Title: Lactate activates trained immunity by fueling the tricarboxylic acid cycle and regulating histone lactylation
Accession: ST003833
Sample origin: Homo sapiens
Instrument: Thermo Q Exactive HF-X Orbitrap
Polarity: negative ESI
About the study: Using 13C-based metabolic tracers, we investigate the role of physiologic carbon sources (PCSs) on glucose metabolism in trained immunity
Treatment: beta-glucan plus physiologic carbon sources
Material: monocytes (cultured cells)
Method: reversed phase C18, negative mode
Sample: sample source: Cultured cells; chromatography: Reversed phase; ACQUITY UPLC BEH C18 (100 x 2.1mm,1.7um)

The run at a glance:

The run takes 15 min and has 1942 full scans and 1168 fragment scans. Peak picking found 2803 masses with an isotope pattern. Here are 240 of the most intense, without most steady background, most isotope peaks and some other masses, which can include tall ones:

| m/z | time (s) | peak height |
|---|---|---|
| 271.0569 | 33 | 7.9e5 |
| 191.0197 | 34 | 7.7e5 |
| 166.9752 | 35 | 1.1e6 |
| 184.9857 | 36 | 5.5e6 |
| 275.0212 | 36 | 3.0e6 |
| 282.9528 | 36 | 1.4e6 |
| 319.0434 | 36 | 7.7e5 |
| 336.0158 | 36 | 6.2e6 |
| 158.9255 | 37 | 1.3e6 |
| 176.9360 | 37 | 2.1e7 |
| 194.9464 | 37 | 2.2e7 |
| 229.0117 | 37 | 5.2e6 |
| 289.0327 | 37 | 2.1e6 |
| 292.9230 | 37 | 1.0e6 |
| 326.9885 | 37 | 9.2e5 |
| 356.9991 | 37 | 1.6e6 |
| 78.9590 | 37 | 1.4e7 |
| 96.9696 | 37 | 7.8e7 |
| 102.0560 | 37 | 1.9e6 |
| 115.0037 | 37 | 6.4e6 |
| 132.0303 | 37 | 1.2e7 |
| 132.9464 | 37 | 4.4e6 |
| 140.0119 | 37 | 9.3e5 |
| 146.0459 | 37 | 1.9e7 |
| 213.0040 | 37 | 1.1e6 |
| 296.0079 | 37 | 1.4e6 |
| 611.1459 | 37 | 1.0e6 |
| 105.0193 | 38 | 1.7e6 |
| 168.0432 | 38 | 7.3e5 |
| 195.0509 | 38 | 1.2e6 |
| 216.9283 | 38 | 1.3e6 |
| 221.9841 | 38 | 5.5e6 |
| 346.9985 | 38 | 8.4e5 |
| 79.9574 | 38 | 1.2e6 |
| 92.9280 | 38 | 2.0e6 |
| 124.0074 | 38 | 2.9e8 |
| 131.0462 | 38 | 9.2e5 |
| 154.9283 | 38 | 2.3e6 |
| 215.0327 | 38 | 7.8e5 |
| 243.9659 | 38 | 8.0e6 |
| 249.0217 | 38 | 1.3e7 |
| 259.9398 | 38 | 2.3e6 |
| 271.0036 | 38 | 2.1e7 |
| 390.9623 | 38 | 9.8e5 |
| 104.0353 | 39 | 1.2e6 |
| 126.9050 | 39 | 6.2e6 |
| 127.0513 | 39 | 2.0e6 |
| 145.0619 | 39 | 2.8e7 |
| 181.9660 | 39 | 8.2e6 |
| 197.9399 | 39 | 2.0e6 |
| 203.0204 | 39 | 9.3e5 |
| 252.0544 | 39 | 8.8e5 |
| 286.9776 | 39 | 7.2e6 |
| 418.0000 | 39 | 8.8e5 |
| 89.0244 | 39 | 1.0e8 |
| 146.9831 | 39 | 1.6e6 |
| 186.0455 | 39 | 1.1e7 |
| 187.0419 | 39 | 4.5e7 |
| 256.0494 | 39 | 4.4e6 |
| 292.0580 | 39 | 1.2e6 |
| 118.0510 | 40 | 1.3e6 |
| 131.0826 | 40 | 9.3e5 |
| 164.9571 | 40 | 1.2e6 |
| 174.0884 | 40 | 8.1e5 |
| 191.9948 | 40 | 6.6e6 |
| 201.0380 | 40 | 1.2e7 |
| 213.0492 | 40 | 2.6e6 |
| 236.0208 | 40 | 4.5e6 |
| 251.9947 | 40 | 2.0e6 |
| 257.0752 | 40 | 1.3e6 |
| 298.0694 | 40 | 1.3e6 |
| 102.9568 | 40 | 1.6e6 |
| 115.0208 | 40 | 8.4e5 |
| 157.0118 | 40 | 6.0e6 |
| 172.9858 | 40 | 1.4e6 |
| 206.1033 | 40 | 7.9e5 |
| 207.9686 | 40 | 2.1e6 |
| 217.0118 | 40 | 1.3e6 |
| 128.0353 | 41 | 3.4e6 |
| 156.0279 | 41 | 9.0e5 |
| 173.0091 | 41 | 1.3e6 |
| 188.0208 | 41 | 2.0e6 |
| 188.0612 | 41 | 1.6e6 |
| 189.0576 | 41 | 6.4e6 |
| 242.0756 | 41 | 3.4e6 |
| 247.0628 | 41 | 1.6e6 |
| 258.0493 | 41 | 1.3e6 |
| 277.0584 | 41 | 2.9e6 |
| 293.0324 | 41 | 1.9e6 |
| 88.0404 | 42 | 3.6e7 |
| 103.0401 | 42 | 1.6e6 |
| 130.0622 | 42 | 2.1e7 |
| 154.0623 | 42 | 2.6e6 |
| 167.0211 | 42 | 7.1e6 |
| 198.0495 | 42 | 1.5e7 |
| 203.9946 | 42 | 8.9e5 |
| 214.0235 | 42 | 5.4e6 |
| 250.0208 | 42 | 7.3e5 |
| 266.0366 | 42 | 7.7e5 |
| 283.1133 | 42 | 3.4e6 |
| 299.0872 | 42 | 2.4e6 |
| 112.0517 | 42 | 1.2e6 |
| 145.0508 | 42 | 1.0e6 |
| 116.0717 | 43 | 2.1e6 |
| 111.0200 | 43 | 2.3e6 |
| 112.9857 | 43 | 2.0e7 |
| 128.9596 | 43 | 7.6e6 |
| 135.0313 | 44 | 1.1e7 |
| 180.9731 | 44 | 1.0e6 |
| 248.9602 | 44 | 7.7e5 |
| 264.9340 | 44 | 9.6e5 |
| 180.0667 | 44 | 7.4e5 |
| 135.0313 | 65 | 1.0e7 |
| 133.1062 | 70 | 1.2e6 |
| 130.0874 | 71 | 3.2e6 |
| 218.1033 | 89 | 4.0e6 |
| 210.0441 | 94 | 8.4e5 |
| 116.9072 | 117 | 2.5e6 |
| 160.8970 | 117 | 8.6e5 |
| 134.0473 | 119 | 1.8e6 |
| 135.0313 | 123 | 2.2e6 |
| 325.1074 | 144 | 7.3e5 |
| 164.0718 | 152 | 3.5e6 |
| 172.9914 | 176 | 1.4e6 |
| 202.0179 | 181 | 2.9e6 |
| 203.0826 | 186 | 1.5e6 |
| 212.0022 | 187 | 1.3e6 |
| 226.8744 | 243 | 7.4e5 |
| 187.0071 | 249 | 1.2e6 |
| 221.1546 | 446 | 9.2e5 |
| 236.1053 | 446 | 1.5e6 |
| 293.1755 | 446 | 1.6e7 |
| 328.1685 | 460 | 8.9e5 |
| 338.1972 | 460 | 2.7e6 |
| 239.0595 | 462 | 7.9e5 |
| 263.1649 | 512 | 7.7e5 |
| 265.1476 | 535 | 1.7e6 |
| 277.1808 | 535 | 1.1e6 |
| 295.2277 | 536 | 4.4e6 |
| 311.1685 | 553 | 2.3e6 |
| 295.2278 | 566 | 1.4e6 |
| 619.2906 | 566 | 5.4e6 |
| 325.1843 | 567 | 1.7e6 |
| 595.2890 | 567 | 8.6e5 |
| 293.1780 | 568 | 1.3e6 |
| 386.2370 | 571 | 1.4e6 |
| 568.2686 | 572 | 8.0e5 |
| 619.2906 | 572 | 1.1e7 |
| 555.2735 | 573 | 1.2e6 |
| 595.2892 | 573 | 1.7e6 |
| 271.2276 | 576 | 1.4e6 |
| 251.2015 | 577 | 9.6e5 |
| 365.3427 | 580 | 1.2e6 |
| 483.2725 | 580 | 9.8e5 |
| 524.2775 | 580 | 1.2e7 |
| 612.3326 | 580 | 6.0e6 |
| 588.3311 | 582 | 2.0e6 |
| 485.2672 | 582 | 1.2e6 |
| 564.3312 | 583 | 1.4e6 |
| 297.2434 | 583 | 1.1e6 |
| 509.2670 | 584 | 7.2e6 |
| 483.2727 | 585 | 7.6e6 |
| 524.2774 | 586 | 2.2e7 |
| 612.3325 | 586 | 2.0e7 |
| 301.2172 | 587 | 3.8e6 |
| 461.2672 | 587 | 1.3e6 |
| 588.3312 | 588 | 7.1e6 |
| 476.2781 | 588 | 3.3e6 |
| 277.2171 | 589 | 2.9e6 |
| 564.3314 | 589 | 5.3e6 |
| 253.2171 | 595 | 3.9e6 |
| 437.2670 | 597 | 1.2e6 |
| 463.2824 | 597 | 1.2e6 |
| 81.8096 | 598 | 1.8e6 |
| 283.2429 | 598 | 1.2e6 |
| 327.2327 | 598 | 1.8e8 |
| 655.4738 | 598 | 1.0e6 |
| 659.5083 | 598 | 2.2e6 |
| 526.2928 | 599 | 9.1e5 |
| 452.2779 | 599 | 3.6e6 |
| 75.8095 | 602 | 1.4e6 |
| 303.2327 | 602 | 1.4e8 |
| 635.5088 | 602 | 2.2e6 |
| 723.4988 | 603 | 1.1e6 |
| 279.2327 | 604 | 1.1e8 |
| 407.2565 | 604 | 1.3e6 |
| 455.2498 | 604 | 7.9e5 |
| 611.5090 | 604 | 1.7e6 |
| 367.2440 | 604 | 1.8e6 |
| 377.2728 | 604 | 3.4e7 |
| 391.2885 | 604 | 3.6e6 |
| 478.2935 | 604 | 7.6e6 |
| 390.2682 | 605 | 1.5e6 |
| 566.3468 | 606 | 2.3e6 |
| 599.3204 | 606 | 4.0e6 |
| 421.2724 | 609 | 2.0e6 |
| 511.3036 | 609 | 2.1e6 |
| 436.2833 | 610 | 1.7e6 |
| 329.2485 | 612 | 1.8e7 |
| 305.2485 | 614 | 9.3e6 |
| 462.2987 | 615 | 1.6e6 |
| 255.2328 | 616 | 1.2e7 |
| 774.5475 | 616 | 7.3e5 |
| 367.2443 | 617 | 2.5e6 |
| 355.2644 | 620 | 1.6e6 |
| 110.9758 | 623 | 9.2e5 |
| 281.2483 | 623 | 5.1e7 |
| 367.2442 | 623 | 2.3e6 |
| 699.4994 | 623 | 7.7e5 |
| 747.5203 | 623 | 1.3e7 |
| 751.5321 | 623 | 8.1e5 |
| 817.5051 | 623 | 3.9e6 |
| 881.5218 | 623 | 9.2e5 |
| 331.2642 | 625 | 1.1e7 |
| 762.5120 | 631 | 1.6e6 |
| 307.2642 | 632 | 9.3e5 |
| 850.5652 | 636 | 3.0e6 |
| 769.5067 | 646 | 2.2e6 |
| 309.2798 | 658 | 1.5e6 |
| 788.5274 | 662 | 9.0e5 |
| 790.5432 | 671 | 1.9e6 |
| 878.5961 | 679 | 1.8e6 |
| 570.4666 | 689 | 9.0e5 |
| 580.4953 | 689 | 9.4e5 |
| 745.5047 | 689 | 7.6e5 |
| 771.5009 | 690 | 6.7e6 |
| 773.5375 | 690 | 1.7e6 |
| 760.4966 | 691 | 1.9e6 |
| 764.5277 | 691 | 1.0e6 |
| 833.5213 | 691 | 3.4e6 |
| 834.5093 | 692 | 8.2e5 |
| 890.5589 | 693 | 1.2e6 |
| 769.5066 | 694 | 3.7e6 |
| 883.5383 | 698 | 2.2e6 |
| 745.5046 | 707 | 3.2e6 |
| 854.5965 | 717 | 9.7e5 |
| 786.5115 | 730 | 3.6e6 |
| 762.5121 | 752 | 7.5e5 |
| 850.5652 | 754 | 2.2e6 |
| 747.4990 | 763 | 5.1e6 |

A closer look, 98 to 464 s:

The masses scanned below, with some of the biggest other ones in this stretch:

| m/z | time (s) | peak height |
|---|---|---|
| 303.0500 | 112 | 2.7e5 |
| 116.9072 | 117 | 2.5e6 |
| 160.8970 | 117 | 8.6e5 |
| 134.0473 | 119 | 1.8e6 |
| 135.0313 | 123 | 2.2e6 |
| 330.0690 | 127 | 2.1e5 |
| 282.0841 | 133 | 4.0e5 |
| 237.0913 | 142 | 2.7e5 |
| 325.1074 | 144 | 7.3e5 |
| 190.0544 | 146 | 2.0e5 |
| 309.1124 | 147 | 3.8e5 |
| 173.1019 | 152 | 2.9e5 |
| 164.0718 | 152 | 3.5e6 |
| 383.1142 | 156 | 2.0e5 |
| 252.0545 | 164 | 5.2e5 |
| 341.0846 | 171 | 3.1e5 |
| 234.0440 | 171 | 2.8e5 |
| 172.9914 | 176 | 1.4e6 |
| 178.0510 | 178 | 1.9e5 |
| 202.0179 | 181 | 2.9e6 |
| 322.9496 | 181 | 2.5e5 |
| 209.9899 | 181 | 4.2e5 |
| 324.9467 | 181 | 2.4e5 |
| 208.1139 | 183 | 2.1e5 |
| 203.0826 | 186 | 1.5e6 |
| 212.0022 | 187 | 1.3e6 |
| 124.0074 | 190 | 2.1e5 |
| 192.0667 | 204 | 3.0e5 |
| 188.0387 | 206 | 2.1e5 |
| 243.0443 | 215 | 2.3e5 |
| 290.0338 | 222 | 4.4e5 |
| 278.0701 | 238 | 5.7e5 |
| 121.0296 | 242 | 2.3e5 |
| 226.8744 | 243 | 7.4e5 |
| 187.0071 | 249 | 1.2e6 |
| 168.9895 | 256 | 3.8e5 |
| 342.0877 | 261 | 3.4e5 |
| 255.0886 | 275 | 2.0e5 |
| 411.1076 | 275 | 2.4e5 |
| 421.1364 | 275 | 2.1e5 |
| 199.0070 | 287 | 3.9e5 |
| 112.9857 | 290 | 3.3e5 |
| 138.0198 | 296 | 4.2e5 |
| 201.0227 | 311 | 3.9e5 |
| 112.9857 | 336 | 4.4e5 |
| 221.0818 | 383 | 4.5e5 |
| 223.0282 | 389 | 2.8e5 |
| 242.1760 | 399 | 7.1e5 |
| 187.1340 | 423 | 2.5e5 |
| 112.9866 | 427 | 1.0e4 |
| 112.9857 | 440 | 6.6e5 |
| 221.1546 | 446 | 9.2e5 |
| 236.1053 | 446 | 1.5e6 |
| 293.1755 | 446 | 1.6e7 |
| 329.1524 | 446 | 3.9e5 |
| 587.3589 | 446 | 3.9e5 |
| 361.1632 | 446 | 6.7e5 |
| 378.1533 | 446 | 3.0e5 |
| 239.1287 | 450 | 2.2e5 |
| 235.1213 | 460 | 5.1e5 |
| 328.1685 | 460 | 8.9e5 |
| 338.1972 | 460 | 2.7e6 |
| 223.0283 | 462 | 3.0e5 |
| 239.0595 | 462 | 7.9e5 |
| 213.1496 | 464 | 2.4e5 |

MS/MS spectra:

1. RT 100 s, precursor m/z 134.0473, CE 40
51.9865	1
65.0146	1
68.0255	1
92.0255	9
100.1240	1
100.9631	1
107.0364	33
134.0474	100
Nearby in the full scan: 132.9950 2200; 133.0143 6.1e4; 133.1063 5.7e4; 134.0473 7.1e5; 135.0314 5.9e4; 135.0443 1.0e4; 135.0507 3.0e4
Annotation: [M-H]- of C5H5N5; best candidate, uncertain: Adenine, Nc1nc[nH]c2ncnc1-2. A better scan would help confirm this.
Candidates for C5H5N5 [M-H]-, with the chance of each:
  Adenine, Nc1nc[nH]c2ncnc1-2 0.63
  1H-Pyrazolo[3,4-d]pyrimidin-4-amine, Nc1ncnc2[nH]ncc12 0.05
  not listed 0.32
Annotated peaks:
  m/z 92.0255 C4H2N3- (loss of CH2N2)
  m/z 107.0364 C4H3N4- (loss of HCN)
  m/z 134.0474 precursor

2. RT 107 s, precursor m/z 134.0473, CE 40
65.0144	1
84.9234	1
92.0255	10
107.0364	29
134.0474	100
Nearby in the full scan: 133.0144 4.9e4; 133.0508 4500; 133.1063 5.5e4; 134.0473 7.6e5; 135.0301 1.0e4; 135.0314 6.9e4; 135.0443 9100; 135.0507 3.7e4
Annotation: [M-H]- of C5H5N5; best candidate, uncertain: Adenine, Nc1nc[nH]c2ncnc1-2. A better scan would help confirm this.
Candidates for C5H5N5 [M-H]-, with the chance of each:
  Adenine, Nc1nc[nH]c2ncnc1-2 0.63
  1H-Pyrazolo[3,4-d]pyrimidin-4-amine, Nc1ncnc2[nH]ncc12 0.05
  not listed 0.32
Annotated peaks:
  m/z 65.0144 C3HN2- (loss of C2H3N3)
  m/z 92.0255 C4H2N3- (loss of CH2N2)
  m/z 107.0364 C4H3N4- (loss of HCN)
  m/z 134.0474 precursor

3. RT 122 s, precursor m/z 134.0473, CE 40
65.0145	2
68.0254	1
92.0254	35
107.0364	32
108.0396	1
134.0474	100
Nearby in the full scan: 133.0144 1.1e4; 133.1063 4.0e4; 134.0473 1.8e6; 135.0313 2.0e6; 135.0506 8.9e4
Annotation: [M-H]- of C5H5N5; best candidate, uncertain: Adenine, Nc1nc[nH]c2ncnc1-2. A better scan would help confirm this.
Candidates for C5H5N5 [M-H]-, with the chance of each:
  Adenine, Nc1nc[nH]c2ncnc1-2 0.63
  1H-Pyrazolo[3,4-d]pyrimidin-4-amine, Nc1ncnc2[nH]ncc12 0.05
  not listed 0.32
Annotated peaks:
  m/z 65.0145 C3HN2- (loss of C2H3N3)
  m/z 92.0254 C4H2N3- (loss of CH2N2)
  m/z 107.0364 C4H3N4- (loss of HCN)
  m/z 134.0474 precursor

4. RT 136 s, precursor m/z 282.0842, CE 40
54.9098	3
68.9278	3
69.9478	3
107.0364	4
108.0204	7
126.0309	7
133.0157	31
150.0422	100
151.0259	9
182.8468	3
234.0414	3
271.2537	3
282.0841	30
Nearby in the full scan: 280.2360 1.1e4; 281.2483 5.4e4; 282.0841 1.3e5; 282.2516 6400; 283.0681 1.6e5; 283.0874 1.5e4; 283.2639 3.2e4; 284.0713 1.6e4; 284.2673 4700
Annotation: Guanosine, C10H13N5O5, [M-H]-, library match (level 2). SMILES c1nc2c(=O)nc(N)[nH]c2n1C1OC(CO)C(O)C1O. Compound class: Nucleosides, nucleotides, and analogues > Purine nucleosides.
Annotated peaks:
  m/z 108.0204 C4H2N3O- (loss of C6H10N2O4)
  m/z 126.0309 C4H4N3O2- (loss of C6H8N2O3)
  m/z 150.0422 C5H4N5O- (loss of C5H8O4)
  m/z 282.0841 precursor

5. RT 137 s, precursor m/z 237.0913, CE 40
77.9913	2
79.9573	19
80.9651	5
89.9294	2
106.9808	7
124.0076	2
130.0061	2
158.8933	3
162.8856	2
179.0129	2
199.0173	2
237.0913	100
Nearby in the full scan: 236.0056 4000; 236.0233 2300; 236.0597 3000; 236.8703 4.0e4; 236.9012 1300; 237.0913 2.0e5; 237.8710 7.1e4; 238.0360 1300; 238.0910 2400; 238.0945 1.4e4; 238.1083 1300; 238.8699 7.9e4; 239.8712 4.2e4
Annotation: Likely formula C8H18N2O4S ([M-H]-, ion C8H17N2O4S-). Likely class: Carboxylic acids and derivatives.
Annotated peaks:
  m/z 80.9651 HO3S- (loss of C8H16N2O)
  m/z 106.9808 C2H3O3S- (loss of C6H14N2O)
  m/z 124.0076 C2H6NO3S- (loss of C6H11NO)
  m/z 179.0129 C4H7N2O4S- (loss of C4H10)
  m/z 237.0913 precursor

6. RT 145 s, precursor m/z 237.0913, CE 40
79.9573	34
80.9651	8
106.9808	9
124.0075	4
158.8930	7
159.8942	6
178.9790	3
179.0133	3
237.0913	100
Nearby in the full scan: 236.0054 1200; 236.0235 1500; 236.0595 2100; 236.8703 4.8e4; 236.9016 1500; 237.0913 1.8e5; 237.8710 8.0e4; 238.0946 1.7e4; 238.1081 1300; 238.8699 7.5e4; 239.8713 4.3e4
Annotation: Likely formula C8H18N2O4S ([M-H]-, ion C8H17N2O4S-). Likely class: Carboxylic acids and derivatives.
Annotated peaks:
  m/z 80.9651 HO3S- (loss of C8H16N2O)
  m/z 106.9808 C2H3O3S- (loss of C6H14N2O)
  m/z 124.0075 C2H6NO3S- (loss of C6H11NO)
  m/z 179.0133 C4H7N2O4S- (loss of C4H10)
  m/z 237.0913 precursor

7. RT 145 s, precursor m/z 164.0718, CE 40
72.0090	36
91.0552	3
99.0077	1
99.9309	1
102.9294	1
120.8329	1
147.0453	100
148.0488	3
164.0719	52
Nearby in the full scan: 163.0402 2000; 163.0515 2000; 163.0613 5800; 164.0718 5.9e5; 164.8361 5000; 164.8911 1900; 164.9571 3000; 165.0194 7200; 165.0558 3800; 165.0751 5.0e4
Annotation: Phenylalanine, NC(Cc1ccccc1)C(=O)O; C9H11NO2, [M-H]-. No standard was run. Likely class: Carboxylic acids and derivatives.
Candidates for C9H11NO2 [M-H]-, with the chance of each:
  Phenylalanine, NC(Cc1ccccc1)C(=O)O 0.97
  not listed 0.03
Annotated peaks:
  m/z 72.0090 C2H2NO2- (loss of C7H8)
  m/z 147.0453 C9H7O2- (loss of NH3)
  m/z 164.0719 precursor

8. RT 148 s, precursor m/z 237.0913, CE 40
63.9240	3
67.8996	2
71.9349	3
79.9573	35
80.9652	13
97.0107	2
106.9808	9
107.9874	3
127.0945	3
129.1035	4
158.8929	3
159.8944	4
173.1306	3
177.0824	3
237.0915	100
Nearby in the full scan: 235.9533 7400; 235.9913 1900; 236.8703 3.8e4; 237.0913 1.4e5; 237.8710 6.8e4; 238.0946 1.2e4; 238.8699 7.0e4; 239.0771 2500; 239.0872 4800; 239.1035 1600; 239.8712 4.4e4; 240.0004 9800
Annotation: Likely formula C8H18N2O4S ([M-H]-, ion C8H17N2O4S-). Likely class: Carboxylic acids and derivatives.
Annotated peaks:
  m/z 80.9652 HO3S- (loss of C8H16N2O)
  m/z 97.0107 C5H5S-
  m/z 106.9808 C2H3O3S- (loss of C6H14N2O)
  m/z 129.1035 C6H13N2O- (loss of C2H4O3S)
  m/z 173.1306 C8H17N2O2- (loss of O2S)
  m/z 237.0915 precursor

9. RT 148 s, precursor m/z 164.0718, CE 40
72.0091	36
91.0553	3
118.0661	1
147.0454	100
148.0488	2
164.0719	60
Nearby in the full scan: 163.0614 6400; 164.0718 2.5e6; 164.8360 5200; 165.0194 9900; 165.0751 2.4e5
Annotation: Phenylalanine, NC(Cc1ccccc1)C(=O)O; C9H11NO2, [M-H]-. No standard was run. Likely class: Carboxylic acids and derivatives.
Candidates for C9H11NO2 [M-H]-, with the chance of each:
  Phenylalanine, NC(Cc1ccccc1)C(=O)O 0.97
  not listed 0.03
Annotated peaks:
  m/z 72.0091 C2H2NO2- (loss of C7H8)
  m/z 147.0454 C9H7O2- (loss of NH3)
  m/z 164.0719 precursor

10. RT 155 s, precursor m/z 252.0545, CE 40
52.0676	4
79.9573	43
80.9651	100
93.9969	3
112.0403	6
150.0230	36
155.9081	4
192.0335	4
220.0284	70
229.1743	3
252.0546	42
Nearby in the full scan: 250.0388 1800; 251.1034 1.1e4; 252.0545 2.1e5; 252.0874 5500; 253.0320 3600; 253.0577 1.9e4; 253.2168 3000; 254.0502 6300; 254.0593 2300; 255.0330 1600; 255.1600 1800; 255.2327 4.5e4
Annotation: Likely formula C8H15NO6S ([M-H]-, ion C8H14NO6S-). Likely class: Carboxylic acids and derivatives.
Candidates for C8H15NO6S [M-H]-, with the chance of each:
  COC(=O)C(C)N(CCS(=O)(=O)O)C(C)=O (in silico) 0.10
  COC(=O)C(C)N(C(C)=O)C(C)S(=O)(=O)O (in silico) 0.03
  not listed 0.87
Annotated peaks:
  m/z 80.9651 HO3S- (loss of C8H13NO3)
  m/z 112.0403 C5H6NO2- (loss of C3H8O4S)
  m/z 150.0230 C4H8NO3S- (loss of C4H6O3)
  m/z 220.0284 C7H10NO5S- (loss of CH4O)
  m/z 252.0546 precursor

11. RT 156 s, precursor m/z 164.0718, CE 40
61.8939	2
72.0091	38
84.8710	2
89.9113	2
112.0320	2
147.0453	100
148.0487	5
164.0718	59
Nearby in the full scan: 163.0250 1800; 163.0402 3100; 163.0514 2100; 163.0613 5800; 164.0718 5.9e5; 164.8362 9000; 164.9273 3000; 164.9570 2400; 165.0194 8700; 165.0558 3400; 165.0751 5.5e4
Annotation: Phenylalanine, NC(Cc1ccccc1)C(=O)O; C9H11NO2, [M-H]-. No standard was run. Likely class: Carboxylic acids and derivatives.
Candidates for C9H11NO2 [M-H]-, with the chance of each:
  Phenylalanine, NC(Cc1ccccc1)C(=O)O 0.97
  not listed 0.03
Annotated peaks:
  m/z 72.0091 C2H2NO2- (loss of C7H8)
  m/z 147.0453 C9H7O2- (loss of NH3)
  m/z 164.0718 precursor

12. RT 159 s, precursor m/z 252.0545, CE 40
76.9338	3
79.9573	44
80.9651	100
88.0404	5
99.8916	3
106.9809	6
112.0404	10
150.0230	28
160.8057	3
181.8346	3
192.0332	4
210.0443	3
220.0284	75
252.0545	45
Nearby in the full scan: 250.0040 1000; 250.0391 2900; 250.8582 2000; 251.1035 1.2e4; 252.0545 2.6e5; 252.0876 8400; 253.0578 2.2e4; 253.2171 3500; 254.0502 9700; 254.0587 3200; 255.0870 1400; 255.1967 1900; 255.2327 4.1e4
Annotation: Likely formula C8H15NO6S ([M-H]-, ion C8H14NO6S-). Likely class: Carboxylic acids and derivatives.
Candidates for C8H15NO6S [M-H]-, with the chance of each:
  COC(=O)C(C)N(CCS(=O)(=O)O)C(C)=O (in silico) 0.10
  COC(=O)C(C)N(C(C)=O)C(C)S(=O)(=O)O (in silico) 0.03
  not listed 0.87
Annotated peaks:
  m/z 80.9651 HO3S- (loss of C8H13NO3)
  m/z 88.0404 C3H6NO2- (loss of C5H8O4S)
  m/z 106.9809 C2H3O3S- (loss of C6H11NO3)
  m/z 112.0404 C5H6NO2- (loss of C3H8O4S)
  m/z 150.0230 C4H8NO3S- (loss of C4H6O3)
  m/z 192.0332 C6H10NO4S- (loss of C2H4O2)
  m/z 220.0284 C7H10NO5S- (loss of CH4O)
  m/z 252.0545 precursor

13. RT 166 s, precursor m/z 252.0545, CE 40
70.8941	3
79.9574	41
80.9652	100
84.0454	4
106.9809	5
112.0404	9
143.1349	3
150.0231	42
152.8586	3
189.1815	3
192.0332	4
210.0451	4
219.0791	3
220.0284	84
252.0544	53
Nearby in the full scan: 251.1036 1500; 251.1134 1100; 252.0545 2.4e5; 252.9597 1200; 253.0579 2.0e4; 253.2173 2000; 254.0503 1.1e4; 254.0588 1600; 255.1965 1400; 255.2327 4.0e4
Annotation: Likely formula C8H15NO6S ([M-H]-, ion C8H14NO6S-). Likely class: Carboxylic acids and derivatives.
Candidates for C8H15NO6S [M-H]-, with the chance of each:
  COC(=O)C(C)N(CCS(=O)(=O)O)C(C)=O (in silico) 0.10
  COC(=O)C(C)N(C(C)=O)C(C)S(=O)(=O)O (in silico) 0.03
  not listed 0.87
Annotated peaks:
  m/z 80.9652 HO3S- (loss of C8H13NO3)
  m/z 106.9809 C2H3O3S- (loss of C6H11NO3)
  m/z 112.0404 C5H6NO2- (loss of C3H8O4S)
  m/z 150.0231 C4H8NO3S- (loss of C4H6O3)
  m/z 220.0284 C7H10NO5S- (loss of CH4O)
  m/z 252.0544 precursor

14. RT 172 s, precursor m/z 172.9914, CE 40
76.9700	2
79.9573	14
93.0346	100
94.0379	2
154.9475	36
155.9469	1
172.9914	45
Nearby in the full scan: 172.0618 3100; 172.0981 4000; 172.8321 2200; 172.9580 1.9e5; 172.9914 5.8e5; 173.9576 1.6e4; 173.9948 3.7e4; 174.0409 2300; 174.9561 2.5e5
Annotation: Phenylsulfate, O=S(=O)(O)Oc1ccccc1; C6H6O4S, [M-H]-. No standard was run. Likely class: Organic sulfuric acids and derivatives.
Candidates for C6H6O4S [M-H]-, with the chance of each:
  Phenylsulfate, O=S(=O)(O)Oc1ccccc1 0.91
  not listed 0.09
Annotated peaks:
  m/z 93.0346 C6H5O- (loss of SO3)
  m/z 172.9914 precursor

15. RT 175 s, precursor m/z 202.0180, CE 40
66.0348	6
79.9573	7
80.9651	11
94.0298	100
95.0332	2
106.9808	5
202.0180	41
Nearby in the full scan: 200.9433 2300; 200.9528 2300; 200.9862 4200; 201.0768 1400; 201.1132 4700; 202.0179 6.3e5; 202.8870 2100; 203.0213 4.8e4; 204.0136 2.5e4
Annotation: Likely formula C7H9NO4S ([M-H]-, ion C7H8NO4S-).
Annotated peaks:
  m/z 66.0348 C4H4N- (loss of C3H4O4S)
  m/z 80.9651 HO3S- (loss of C7H7NO)
  m/z 94.0298 C5H4NO- (loss of C2H4O3S)
  m/z 106.9808 C2H3O3S- (loss of C5H5NO)
  m/z 202.0180 precursor

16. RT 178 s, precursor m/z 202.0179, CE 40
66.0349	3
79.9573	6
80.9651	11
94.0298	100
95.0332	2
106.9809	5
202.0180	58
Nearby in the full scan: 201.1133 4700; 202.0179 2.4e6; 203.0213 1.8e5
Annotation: Likely formula C7H9NO4S ([M-H]-, ion C7H8NO4S-).
Annotated peaks:
  m/z 80.9651 HO3S- (loss of C7H7NO)
  m/z 94.0298 C5H4NO- (loss of C2H4O3S)
  m/z 106.9809 C2H3O3S- (loss of C5H5NO)
  m/z 202.0180 precursor

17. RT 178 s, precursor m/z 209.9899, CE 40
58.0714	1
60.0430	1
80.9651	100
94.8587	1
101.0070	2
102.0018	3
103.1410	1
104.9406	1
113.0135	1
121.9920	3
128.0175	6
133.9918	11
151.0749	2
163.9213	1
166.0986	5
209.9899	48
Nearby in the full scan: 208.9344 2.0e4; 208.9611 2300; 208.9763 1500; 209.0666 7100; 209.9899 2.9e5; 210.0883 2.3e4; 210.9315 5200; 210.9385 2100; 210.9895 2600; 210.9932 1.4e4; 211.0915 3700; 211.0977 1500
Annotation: Likely formula C5H9NO4S2 ([M-H]-, ion C5H8NO4S2-).
Annotated peaks:
  m/z 80.9651 HO3S- (loss of C5H7NOS)
  m/z 128.0175 C5H6NOS- (loss of H2O3S)
  m/z 133.9918 C3H4NO3S- (loss of C2H4OS)
  m/z 209.9899 precursor

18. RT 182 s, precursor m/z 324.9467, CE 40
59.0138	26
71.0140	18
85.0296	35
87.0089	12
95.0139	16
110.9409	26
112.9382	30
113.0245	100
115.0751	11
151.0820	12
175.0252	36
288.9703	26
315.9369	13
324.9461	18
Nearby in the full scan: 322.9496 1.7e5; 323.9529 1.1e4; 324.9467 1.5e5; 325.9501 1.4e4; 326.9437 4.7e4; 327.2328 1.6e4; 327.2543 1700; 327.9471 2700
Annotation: Best ion formula, uncertain: C8H10Cl3O7-. The selected precursor is its M+2 isotope peak.

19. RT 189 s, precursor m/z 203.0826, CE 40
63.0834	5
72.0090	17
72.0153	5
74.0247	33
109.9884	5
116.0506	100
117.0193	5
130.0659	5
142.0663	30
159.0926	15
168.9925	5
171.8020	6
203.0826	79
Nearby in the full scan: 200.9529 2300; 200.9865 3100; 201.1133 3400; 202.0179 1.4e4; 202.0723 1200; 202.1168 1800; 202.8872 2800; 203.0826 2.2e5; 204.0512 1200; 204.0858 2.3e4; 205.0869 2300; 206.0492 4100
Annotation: [M-H]- of Tryptophan (C11H12N2O2); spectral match. NC(Cc1c[nH]c2ccccc12)C(=O)O Regioisomers cannot be ruled out by MS2. (Organoheterocyclic compounds / Indoles and derivatives).
Annotated peaks:
  m/z 72.0090 C2H2NO2- (loss of C9H9N)
  m/z 74.0247 C2H4NO2- glycinate
  m/z 116.0506 C8H6N- (loss of C3H5NO2)
  m/z 130.0659 C9H8N- (loss of C2H3NO2)
  m/z 142.0663 C10H8N- (loss of CH3NO2)
  m/z 159.0926 C10H11N2- (loss of CO2)
  m/z 203.0826 precursor

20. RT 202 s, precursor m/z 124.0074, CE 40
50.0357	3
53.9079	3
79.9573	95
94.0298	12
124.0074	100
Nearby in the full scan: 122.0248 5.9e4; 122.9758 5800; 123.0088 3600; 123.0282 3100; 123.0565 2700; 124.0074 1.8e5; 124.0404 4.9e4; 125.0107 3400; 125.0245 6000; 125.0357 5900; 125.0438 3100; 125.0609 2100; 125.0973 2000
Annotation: Likely formula C2H7NO3S ([M-H]-, ion C2H6NO3S-).
Candidates for C2H7NO3S [M-H]-, with the chance of each:
  Taurine, NCCS(=O)(=O)O 0.44
  dimethylsulfamic acid, CN(C)S(=O)(=O)O 0.04
  not listed 0.52

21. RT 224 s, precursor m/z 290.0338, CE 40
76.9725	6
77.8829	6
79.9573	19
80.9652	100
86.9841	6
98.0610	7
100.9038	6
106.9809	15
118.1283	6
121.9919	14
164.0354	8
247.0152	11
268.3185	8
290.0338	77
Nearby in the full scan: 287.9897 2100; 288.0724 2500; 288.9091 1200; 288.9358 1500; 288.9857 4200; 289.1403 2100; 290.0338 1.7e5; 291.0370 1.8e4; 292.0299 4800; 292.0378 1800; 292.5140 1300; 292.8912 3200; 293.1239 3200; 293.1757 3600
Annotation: Likely formula C10H13NO7S ([M-H]-, ion C10H12NO7S-).
Annotated peaks:
  m/z 80.9652 HO3S-
  m/z 98.0610 C5H8NO- (loss of C5H4O6S)
  m/z 106.9809 C2H3O3S- (loss of C8H9NO4)
  m/z 121.9919 C2H4NO3S- (loss of C8H8O4)
  m/z 164.0354 C8H6NO3- (loss of C2H6O4S)
  m/z 290.0338 precursor

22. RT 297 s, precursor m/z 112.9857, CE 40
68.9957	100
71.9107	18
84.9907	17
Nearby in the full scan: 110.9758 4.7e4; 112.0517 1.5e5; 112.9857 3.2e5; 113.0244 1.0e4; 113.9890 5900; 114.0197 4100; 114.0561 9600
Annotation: Likely formula C2HF3O2 ([M-H]-, ion C2F3O2-).
Candidates for C2HF3O2 [M-H]-, with the chance of each:
  Trifluoroacetic acid, O=C(O)C(F)(F)F 0.47
  2,2-difluoro-2-hydroxyacetyl fluoride, O=C(F)C(O)(F)F 0.19
  fluoro 2,2-difluoroacetate, O=C(OF)C(F)F 0.03
  not listed 0.31
Annotated peaks:
  m/z 68.9957 CF3- (loss of CO2)
  m/z 84.9907 CF3O- (loss of CO)

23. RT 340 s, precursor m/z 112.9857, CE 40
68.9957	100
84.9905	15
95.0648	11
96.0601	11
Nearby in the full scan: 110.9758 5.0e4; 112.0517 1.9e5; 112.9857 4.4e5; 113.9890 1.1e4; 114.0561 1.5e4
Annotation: Likely formula C2HF3O2 ([M-H]-, ion C2F3O2-).
Candidates for C2HF3O2 [M-H]-, with the chance of each:
  Trifluoroacetic acid, O=C(O)C(F)(F)F 0.39
  2,2-difluoro-2-hydroxyacetyl fluoride, O=C(F)C(O)(F)F 0.17
  not listed 0.44
Annotated peaks:
  m/z 68.9957 CF3- (loss of CO2)
  m/z 84.9905 CF3O- (loss of CO)

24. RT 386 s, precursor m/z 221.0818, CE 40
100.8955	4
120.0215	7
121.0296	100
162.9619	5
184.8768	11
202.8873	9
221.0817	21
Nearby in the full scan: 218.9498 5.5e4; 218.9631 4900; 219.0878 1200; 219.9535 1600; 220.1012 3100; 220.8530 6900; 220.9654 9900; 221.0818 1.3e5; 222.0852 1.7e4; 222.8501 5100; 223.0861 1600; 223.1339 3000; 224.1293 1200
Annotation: Likely formula C12H14O4 ([M-H]-, ion C12H13O4-). Likely class: Benzene and substituted derivatives.
Annotated peaks:
  m/z 121.0296 C7H5O2- (loss of C5H8O2)
  m/z 221.0817 precursor

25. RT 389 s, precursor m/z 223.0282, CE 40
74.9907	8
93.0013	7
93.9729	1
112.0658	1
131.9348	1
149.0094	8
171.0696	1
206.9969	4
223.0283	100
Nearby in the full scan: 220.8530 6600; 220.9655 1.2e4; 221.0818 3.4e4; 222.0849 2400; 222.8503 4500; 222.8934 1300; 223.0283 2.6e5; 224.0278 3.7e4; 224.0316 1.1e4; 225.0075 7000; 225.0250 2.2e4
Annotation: Ranked ion formulas (unconfirmed): C7H11O6S-, score 0.73. If right, neutral C7H12O6S, [M-H]-. If C7H11O6S-: fragments: 206.9969 C6H7O6S-, 149.0094 C4H5O6-, 93.0013 C2H5O2S-, 74.9907 C2H3OS-. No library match.

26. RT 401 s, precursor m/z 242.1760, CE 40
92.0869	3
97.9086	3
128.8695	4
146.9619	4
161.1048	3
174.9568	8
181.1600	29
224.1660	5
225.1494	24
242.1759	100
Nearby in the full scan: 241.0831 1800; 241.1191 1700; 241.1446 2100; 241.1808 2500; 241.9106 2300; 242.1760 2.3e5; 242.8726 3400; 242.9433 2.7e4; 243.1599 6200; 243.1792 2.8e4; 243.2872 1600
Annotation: Likely formula C13H25NO3 ([M-H]-, ion C13H24NO3-). Likely class: Fatty Acyls.
Candidates for C13H25NO3 [M-H]-, with the chance of each:
  13-amino-13-oxotridecanoic acid, NC(=O)CCCCCCCCCCCC(=O)O (in silico) 0.17
  not listed 0.83
Annotated peaks:
  m/z 181.1600 C12H21O- (loss of CH3NO2)
  m/z 224.1660 C13H22NO2- (loss of H2O)
  m/z 225.1494 C13H21O3- (loss of NH3)
  m/z 242.1759 precursor

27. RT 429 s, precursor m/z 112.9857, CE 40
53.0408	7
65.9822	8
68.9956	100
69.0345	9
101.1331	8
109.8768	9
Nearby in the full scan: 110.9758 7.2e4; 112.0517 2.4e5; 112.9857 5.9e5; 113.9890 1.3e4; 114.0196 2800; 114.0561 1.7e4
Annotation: Likely formula C2HF3O2 ([M-H]-, ion C2F3O2-). Likely class: Carboxylic acids and derivatives.
Candidates for C2HF3O2 [M-H]-, with the chance of each:
  Trifluoroacetic acid, O=C(O)C(F)(F)F 0.50
  2,2-difluoro-2-hydroxyacetyl fluoride, O=C(F)C(O)(F)F 0.09
  3,3,4-trifluorodioxetane, FC1OOC1(F)F 0.03
  not listed 0.38
Annotated peaks:
  m/z 68.9956 CF3- (loss of CO2)

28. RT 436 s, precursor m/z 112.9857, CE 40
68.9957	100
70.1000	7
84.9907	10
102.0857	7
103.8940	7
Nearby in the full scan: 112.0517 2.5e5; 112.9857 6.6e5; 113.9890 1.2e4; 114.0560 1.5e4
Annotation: Likely formula C2HF3O2 ([M-H]-, ion C2F3O2-).
Candidates for C2HF3O2 [M-H]-, with the chance of each:
  Trifluoroacetic acid, O=C(O)C(F)(F)F 0.47
  2,2-difluoro-2-hydroxyacetyl fluoride, O=C(F)C(O)(F)F 0.14
  not listed 0.39
Annotated peaks:
  m/z 68.9957 CF3- (loss of CO2)
  m/z 84.9907 CF3O- (loss of CO)

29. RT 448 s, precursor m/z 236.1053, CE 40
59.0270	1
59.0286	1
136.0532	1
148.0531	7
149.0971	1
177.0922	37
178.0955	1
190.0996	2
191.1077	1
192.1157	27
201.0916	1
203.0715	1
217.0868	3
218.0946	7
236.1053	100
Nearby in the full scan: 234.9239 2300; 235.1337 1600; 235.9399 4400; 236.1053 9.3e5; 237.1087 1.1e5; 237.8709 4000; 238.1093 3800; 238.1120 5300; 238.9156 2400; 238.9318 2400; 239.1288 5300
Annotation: Level 4: C11H14N3O3-.
Annotated peaks:
  m/z 190.0996 C10H12N3O- (loss of CH2O2)
  m/z 192.1157 C10H14N3O- (loss of CO2)
  m/z 218.0946 C11H12N3O2- (loss of H2O)
  m/z 236.1053 precursor

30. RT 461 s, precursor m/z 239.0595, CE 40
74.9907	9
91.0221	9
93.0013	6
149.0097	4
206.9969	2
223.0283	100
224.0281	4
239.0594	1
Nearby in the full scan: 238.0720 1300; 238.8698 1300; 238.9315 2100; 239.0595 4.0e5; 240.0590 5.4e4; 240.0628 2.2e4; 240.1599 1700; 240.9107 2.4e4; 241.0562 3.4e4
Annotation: Ranked ion formulas (unconfirmed): C8H15O6S-, score 0.85. If right, neutral C8H16O6S, [M-H]-. If C8H15O6S-: assigned ions: 223.0283 C7H11O6S-, 149.0097 C4H5O6-, 93.0013 C2H5O2S-, 91.0221 C3H7OS-, 74.9907 C2H3OS-. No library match.

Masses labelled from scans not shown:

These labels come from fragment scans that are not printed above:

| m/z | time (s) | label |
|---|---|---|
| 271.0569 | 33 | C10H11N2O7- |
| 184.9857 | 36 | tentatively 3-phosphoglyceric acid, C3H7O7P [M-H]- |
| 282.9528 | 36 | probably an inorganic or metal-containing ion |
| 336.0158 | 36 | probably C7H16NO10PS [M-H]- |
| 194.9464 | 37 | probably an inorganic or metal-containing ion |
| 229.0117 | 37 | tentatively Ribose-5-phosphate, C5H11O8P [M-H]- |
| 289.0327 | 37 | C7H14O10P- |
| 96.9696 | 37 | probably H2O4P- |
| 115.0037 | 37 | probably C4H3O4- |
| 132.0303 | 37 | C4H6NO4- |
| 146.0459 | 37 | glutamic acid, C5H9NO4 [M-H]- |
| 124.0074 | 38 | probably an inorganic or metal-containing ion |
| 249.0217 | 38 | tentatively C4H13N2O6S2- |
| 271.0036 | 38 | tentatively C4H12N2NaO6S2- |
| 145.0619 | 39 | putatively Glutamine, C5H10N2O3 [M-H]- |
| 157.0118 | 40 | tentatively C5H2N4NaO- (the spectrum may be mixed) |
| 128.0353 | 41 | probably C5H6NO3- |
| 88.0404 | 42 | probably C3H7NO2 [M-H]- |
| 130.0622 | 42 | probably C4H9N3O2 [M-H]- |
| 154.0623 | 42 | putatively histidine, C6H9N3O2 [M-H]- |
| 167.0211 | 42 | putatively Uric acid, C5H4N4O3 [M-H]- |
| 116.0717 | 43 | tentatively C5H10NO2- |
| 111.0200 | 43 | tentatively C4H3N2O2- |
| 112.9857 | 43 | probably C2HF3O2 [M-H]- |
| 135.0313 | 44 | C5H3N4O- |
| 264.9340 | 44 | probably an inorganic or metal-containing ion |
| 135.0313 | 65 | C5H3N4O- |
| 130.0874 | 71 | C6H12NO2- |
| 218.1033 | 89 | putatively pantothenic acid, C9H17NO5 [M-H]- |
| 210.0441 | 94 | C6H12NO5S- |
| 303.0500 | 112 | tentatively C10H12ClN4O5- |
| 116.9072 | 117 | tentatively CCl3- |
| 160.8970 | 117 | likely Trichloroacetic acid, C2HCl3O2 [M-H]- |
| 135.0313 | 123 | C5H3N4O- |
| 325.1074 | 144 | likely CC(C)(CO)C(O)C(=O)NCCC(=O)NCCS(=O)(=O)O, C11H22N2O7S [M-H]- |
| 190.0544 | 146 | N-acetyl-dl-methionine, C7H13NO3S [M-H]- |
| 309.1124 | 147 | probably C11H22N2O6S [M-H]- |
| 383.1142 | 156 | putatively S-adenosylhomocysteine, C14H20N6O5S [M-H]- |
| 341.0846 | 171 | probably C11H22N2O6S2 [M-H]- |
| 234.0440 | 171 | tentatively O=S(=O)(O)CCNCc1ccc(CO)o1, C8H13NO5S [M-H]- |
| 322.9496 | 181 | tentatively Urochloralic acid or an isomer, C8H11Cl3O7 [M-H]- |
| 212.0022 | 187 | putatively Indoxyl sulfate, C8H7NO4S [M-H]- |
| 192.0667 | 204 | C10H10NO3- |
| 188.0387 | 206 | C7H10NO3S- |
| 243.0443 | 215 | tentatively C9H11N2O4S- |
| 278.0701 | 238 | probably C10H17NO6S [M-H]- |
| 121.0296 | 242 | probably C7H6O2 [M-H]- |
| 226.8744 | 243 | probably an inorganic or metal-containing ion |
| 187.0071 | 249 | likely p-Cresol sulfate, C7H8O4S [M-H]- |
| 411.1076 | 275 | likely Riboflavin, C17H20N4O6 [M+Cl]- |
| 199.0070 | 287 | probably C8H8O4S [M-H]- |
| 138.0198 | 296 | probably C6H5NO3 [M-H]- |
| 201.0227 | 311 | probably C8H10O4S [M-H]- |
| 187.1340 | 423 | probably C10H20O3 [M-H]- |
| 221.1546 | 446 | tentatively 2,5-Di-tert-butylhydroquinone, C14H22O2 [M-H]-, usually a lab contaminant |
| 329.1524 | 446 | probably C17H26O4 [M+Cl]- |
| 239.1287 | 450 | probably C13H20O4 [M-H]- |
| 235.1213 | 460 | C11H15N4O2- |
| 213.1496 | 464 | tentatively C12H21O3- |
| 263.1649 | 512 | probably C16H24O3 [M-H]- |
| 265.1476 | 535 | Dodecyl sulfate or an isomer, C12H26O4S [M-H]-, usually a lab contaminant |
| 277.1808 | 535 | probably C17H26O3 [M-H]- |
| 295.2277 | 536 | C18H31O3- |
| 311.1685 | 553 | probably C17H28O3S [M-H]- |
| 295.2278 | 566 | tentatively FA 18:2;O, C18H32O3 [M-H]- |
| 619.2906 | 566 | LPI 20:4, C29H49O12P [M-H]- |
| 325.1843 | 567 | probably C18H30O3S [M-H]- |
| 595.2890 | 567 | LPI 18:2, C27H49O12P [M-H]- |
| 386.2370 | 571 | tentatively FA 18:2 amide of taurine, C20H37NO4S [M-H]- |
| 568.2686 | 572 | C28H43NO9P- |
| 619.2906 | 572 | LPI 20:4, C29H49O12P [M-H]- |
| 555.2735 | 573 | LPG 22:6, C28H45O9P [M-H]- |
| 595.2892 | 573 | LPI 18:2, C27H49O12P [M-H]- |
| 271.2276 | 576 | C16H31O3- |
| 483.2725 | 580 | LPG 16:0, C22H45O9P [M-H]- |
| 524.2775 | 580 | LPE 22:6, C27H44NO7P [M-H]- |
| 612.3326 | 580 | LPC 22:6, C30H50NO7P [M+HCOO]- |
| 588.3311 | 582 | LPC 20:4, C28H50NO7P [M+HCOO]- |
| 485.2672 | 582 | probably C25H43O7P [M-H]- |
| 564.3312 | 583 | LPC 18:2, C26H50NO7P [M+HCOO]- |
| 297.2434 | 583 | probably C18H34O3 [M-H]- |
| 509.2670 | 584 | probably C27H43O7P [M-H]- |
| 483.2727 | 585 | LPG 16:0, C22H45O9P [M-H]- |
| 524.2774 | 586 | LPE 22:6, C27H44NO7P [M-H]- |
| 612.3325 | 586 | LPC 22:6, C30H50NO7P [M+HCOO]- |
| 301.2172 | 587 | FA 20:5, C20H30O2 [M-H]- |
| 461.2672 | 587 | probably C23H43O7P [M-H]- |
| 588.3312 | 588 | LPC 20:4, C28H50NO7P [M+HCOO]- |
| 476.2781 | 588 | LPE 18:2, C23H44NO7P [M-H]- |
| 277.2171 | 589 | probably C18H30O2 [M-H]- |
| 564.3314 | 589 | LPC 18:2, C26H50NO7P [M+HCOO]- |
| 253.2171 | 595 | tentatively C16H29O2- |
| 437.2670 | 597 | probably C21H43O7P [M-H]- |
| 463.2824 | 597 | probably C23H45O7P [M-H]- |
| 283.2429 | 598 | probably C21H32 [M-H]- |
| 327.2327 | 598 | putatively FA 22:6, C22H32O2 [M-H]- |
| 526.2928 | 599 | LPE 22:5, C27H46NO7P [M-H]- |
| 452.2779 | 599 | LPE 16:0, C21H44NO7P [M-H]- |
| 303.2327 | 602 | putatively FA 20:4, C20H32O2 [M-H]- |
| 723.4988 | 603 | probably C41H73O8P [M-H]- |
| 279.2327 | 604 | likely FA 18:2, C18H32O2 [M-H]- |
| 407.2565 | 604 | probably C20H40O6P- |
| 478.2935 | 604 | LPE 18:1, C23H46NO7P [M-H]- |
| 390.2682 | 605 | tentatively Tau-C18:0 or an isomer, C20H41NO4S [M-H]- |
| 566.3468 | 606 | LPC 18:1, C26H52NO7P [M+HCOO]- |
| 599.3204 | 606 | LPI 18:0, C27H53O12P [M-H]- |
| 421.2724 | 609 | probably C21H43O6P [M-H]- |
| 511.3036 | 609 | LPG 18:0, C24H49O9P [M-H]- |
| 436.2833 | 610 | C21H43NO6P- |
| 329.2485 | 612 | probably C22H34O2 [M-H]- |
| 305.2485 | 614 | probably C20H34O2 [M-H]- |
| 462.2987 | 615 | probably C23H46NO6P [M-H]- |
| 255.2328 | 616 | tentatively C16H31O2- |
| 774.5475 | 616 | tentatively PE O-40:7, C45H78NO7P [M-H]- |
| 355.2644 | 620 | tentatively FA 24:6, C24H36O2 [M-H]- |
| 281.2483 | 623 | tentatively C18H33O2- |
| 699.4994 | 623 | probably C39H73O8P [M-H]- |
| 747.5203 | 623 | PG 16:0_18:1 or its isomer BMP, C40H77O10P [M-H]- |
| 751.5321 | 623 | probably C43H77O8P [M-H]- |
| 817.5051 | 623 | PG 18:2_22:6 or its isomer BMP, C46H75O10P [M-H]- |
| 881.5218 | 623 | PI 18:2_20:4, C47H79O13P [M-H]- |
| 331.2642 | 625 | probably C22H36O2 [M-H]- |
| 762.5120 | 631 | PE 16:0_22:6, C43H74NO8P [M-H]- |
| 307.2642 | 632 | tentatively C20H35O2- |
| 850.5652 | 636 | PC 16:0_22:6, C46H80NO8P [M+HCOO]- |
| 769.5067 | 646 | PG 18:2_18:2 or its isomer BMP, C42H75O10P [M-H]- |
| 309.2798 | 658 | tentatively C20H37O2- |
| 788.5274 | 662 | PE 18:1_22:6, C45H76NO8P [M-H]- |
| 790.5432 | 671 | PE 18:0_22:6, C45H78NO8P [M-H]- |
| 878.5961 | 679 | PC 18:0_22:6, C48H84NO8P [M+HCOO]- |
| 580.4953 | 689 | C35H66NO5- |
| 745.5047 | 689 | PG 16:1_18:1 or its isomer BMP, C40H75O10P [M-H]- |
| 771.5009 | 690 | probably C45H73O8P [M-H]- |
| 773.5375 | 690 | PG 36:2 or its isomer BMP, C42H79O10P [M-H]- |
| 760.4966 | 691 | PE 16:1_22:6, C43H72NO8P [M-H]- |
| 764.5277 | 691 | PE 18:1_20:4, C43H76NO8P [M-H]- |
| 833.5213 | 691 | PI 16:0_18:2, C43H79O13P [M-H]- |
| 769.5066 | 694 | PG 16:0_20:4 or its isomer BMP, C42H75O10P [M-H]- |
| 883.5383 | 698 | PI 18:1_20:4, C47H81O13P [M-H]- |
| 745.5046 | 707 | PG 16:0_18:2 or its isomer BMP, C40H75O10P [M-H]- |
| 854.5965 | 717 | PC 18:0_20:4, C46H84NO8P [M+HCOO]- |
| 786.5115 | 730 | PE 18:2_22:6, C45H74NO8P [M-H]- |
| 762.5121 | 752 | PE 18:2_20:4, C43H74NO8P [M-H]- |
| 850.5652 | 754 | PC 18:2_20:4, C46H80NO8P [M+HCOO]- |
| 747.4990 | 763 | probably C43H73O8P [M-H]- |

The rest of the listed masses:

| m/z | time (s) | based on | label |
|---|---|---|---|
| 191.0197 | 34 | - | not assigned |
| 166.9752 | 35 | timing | probably [M-H-H2O]- of the molecule that gives 184.9857 (tentatively 3-phosphoglyceric acid) |
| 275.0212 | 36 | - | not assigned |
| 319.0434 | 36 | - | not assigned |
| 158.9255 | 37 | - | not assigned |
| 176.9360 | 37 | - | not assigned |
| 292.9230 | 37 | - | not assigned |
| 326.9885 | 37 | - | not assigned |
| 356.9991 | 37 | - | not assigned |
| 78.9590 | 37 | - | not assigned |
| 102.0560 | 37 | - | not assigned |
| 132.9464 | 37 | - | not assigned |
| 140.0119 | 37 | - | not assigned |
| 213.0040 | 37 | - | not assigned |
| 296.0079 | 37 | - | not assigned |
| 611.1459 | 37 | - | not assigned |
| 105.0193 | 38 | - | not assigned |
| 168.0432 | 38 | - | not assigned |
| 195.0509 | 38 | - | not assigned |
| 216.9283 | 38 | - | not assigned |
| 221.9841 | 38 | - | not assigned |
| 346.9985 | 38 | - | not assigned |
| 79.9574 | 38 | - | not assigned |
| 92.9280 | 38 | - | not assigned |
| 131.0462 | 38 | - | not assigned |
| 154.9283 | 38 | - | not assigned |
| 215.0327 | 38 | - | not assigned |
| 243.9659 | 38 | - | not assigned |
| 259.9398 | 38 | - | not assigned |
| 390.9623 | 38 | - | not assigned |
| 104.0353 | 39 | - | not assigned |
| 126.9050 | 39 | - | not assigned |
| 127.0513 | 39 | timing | probably [M-H-H2O]- of the molecule that gives 145.0619 (putatively Glutamine) |
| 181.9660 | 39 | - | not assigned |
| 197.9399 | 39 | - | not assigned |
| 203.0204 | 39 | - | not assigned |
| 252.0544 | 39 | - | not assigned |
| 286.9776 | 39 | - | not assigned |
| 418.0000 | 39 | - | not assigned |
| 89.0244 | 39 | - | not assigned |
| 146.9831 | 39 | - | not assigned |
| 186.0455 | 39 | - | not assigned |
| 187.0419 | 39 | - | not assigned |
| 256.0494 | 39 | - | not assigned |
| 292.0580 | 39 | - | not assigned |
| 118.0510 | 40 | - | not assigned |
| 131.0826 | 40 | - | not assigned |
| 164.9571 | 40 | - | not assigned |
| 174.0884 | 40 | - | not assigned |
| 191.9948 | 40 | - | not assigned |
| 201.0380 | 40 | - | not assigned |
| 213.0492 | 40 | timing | probably [M-H+HCOONa]- of the molecule that gives 145.0619 (putatively Glutamine) |
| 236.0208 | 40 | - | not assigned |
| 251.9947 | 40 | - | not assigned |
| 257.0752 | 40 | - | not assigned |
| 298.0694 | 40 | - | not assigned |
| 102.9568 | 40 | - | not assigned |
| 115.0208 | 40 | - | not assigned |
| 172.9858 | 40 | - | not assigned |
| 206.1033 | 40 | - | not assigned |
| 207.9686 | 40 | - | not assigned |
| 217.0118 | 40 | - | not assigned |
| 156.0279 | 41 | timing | probably [M-H+HCOONa]- of the molecule that gives 88.0404 (C3H7NO2) |
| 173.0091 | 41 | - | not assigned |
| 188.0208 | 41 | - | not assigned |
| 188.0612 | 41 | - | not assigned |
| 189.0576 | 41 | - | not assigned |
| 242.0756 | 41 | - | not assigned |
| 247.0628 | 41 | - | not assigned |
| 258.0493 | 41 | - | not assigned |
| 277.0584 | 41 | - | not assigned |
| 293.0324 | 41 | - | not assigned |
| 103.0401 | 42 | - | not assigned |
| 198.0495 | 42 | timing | probably [M-H+HCOONa]- of the molecule that gives 130.0622 (C4H9N3O2) |
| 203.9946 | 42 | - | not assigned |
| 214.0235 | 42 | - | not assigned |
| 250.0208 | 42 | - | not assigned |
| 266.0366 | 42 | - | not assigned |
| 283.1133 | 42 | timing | probably [2M+Na-2H]- of the molecule that gives 130.0622 (C4H9N3O2) |
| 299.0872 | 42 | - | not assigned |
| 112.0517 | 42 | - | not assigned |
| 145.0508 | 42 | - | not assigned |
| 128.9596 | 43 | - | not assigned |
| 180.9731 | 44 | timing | probably [M-H+HCOONa]- of the molecule that gives 112.9857 (C2HF3O2) |
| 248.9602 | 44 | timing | probably [2M+Na-2H]- of the molecule that gives 112.9857 (C2HF3O2) |
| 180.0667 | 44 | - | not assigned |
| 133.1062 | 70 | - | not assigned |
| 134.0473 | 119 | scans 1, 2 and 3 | tentatively Adenine, C5H5N5 [M-H]- |
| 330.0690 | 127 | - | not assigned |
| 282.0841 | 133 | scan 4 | putatively Guanosine, C10H13N5O5 [M-H]- |
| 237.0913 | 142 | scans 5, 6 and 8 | probably C8H18N2O4S [M-H]- |
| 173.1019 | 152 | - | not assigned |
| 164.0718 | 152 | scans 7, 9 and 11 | Phenylalanine, C9H11NO2 [M-H]- |
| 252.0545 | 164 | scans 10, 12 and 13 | probably C8H15NO6S [M-H]- |
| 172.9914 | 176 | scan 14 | Phenylsulfate, C6H6O4S [M-H]- |
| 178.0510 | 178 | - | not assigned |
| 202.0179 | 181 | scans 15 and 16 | probably C7H9NO4S [M-H]- |
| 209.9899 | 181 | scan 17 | probably C5H9NO4S2 [M-H]- |
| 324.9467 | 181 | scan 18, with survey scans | probably an isotope peak of 322.9496 |
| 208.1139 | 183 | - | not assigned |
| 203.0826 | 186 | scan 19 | putatively Tryptophan, C11H12N2O2 [M-H]- |
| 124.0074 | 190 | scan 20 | probably C2H7NO3S [M-H]- |
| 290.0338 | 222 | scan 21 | probably C10H13NO7S [M-H]- |
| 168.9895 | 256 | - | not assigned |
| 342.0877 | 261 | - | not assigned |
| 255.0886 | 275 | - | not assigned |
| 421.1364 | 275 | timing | probably [M+HCOO]- of the molecule that gives 411.1076 (likely Riboflavin) |
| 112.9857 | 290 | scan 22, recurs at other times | probably C2HF3O2 [M-H]- (perhaps background, or a peak's tail) |
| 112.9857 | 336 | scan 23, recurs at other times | probably C2HF3O2 [M-H]- (perhaps background, or a peak's tail) |
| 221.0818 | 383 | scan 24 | probably C12H14O4 [M-H]- |
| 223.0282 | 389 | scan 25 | not assigned |
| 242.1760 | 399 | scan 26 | probably C13H25NO3 [M-H]- |
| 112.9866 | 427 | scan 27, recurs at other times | probably C2HF3O2 [M-H]- (perhaps background, or a peak's tail) |
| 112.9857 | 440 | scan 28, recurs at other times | probably C2HF3O2 [M-H]- (perhaps background, or a peak's tail) |
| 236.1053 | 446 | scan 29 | C11H14N3O3- |
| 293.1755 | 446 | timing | probably [M-H]- of the molecule that gives 329.1524 (C17H26O4) |
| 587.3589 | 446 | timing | probably [2M-H]- of the molecule that gives 329.1524 (C17H26O4) |
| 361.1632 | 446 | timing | probably [M-H+HCOONa]- of the molecule that gives 329.1524 (C17H26O4) |
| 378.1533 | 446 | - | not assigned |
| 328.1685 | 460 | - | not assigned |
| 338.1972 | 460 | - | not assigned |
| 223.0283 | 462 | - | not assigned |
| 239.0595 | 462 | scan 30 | not assigned |
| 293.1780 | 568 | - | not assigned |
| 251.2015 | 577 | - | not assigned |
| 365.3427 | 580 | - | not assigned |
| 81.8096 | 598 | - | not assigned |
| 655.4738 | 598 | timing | probably [2M-H]- of the molecule that gives 327.2327 (putatively FA 22:6) |
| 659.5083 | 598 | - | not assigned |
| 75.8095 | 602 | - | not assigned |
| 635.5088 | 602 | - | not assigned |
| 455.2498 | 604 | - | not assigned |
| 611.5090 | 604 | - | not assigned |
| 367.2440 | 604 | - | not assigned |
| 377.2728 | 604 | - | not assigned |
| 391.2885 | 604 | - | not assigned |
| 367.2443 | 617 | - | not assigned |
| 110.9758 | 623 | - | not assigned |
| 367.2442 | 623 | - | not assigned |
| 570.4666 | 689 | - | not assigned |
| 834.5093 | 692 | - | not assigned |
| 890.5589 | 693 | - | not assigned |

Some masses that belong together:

- At 36 s, 2 masses probably come from one molecule, tentatively 3-phosphoglyceric acid (C3H7O7P): 184.9857 [M-H]- and 166.9752 [M-H-H2O]-.
- At 39 s, 3 masses probably come from one molecule, putatively Glutamine (C5H10N2O3): 145.0619 [M-H]-, 213.0492 [M-H+HCOONa]- and 127.0513 [M-H-H2O]-.
- At 42 s, 2 masses probably come from one molecule, C3H7NO2: 88.0404 [M-H]- and 156.0279 [M-H+HCOONa]-.
- At 42 s, 3 masses probably come from one molecule, C4H9N3O2: 130.0622 [M-H]-, 198.0495 [M-H+HCOONa]- and 283.1133 [2M+Na-2H]-.
- At 43 s, 3 masses probably come from one molecule, C2HF3O2: 112.9857 [M-H]-, 180.9731 [M-H+HCOONa]- and 248.9602 [2M+Na-2H]-.
- At 275 s, 2 masses probably come from one molecule, likely Riboflavin (C17H20N4O6): 411.1076 [M+Cl]- and 421.1364 [M+HCOO]-.
- At 446 s, 4 masses probably come from one molecule, C17H26O4: 329.1524 [M+Cl]-, 293.1755 [M-H]-, 361.1632 [M-H+HCOONa]- and 587.3589 [2M-H]-.
- At 598 s, 2 masses probably come from one molecule, putatively FA 22:6 (C22H32O2): 327.2327 [M-H]- and 655.4738 [2M-H]-.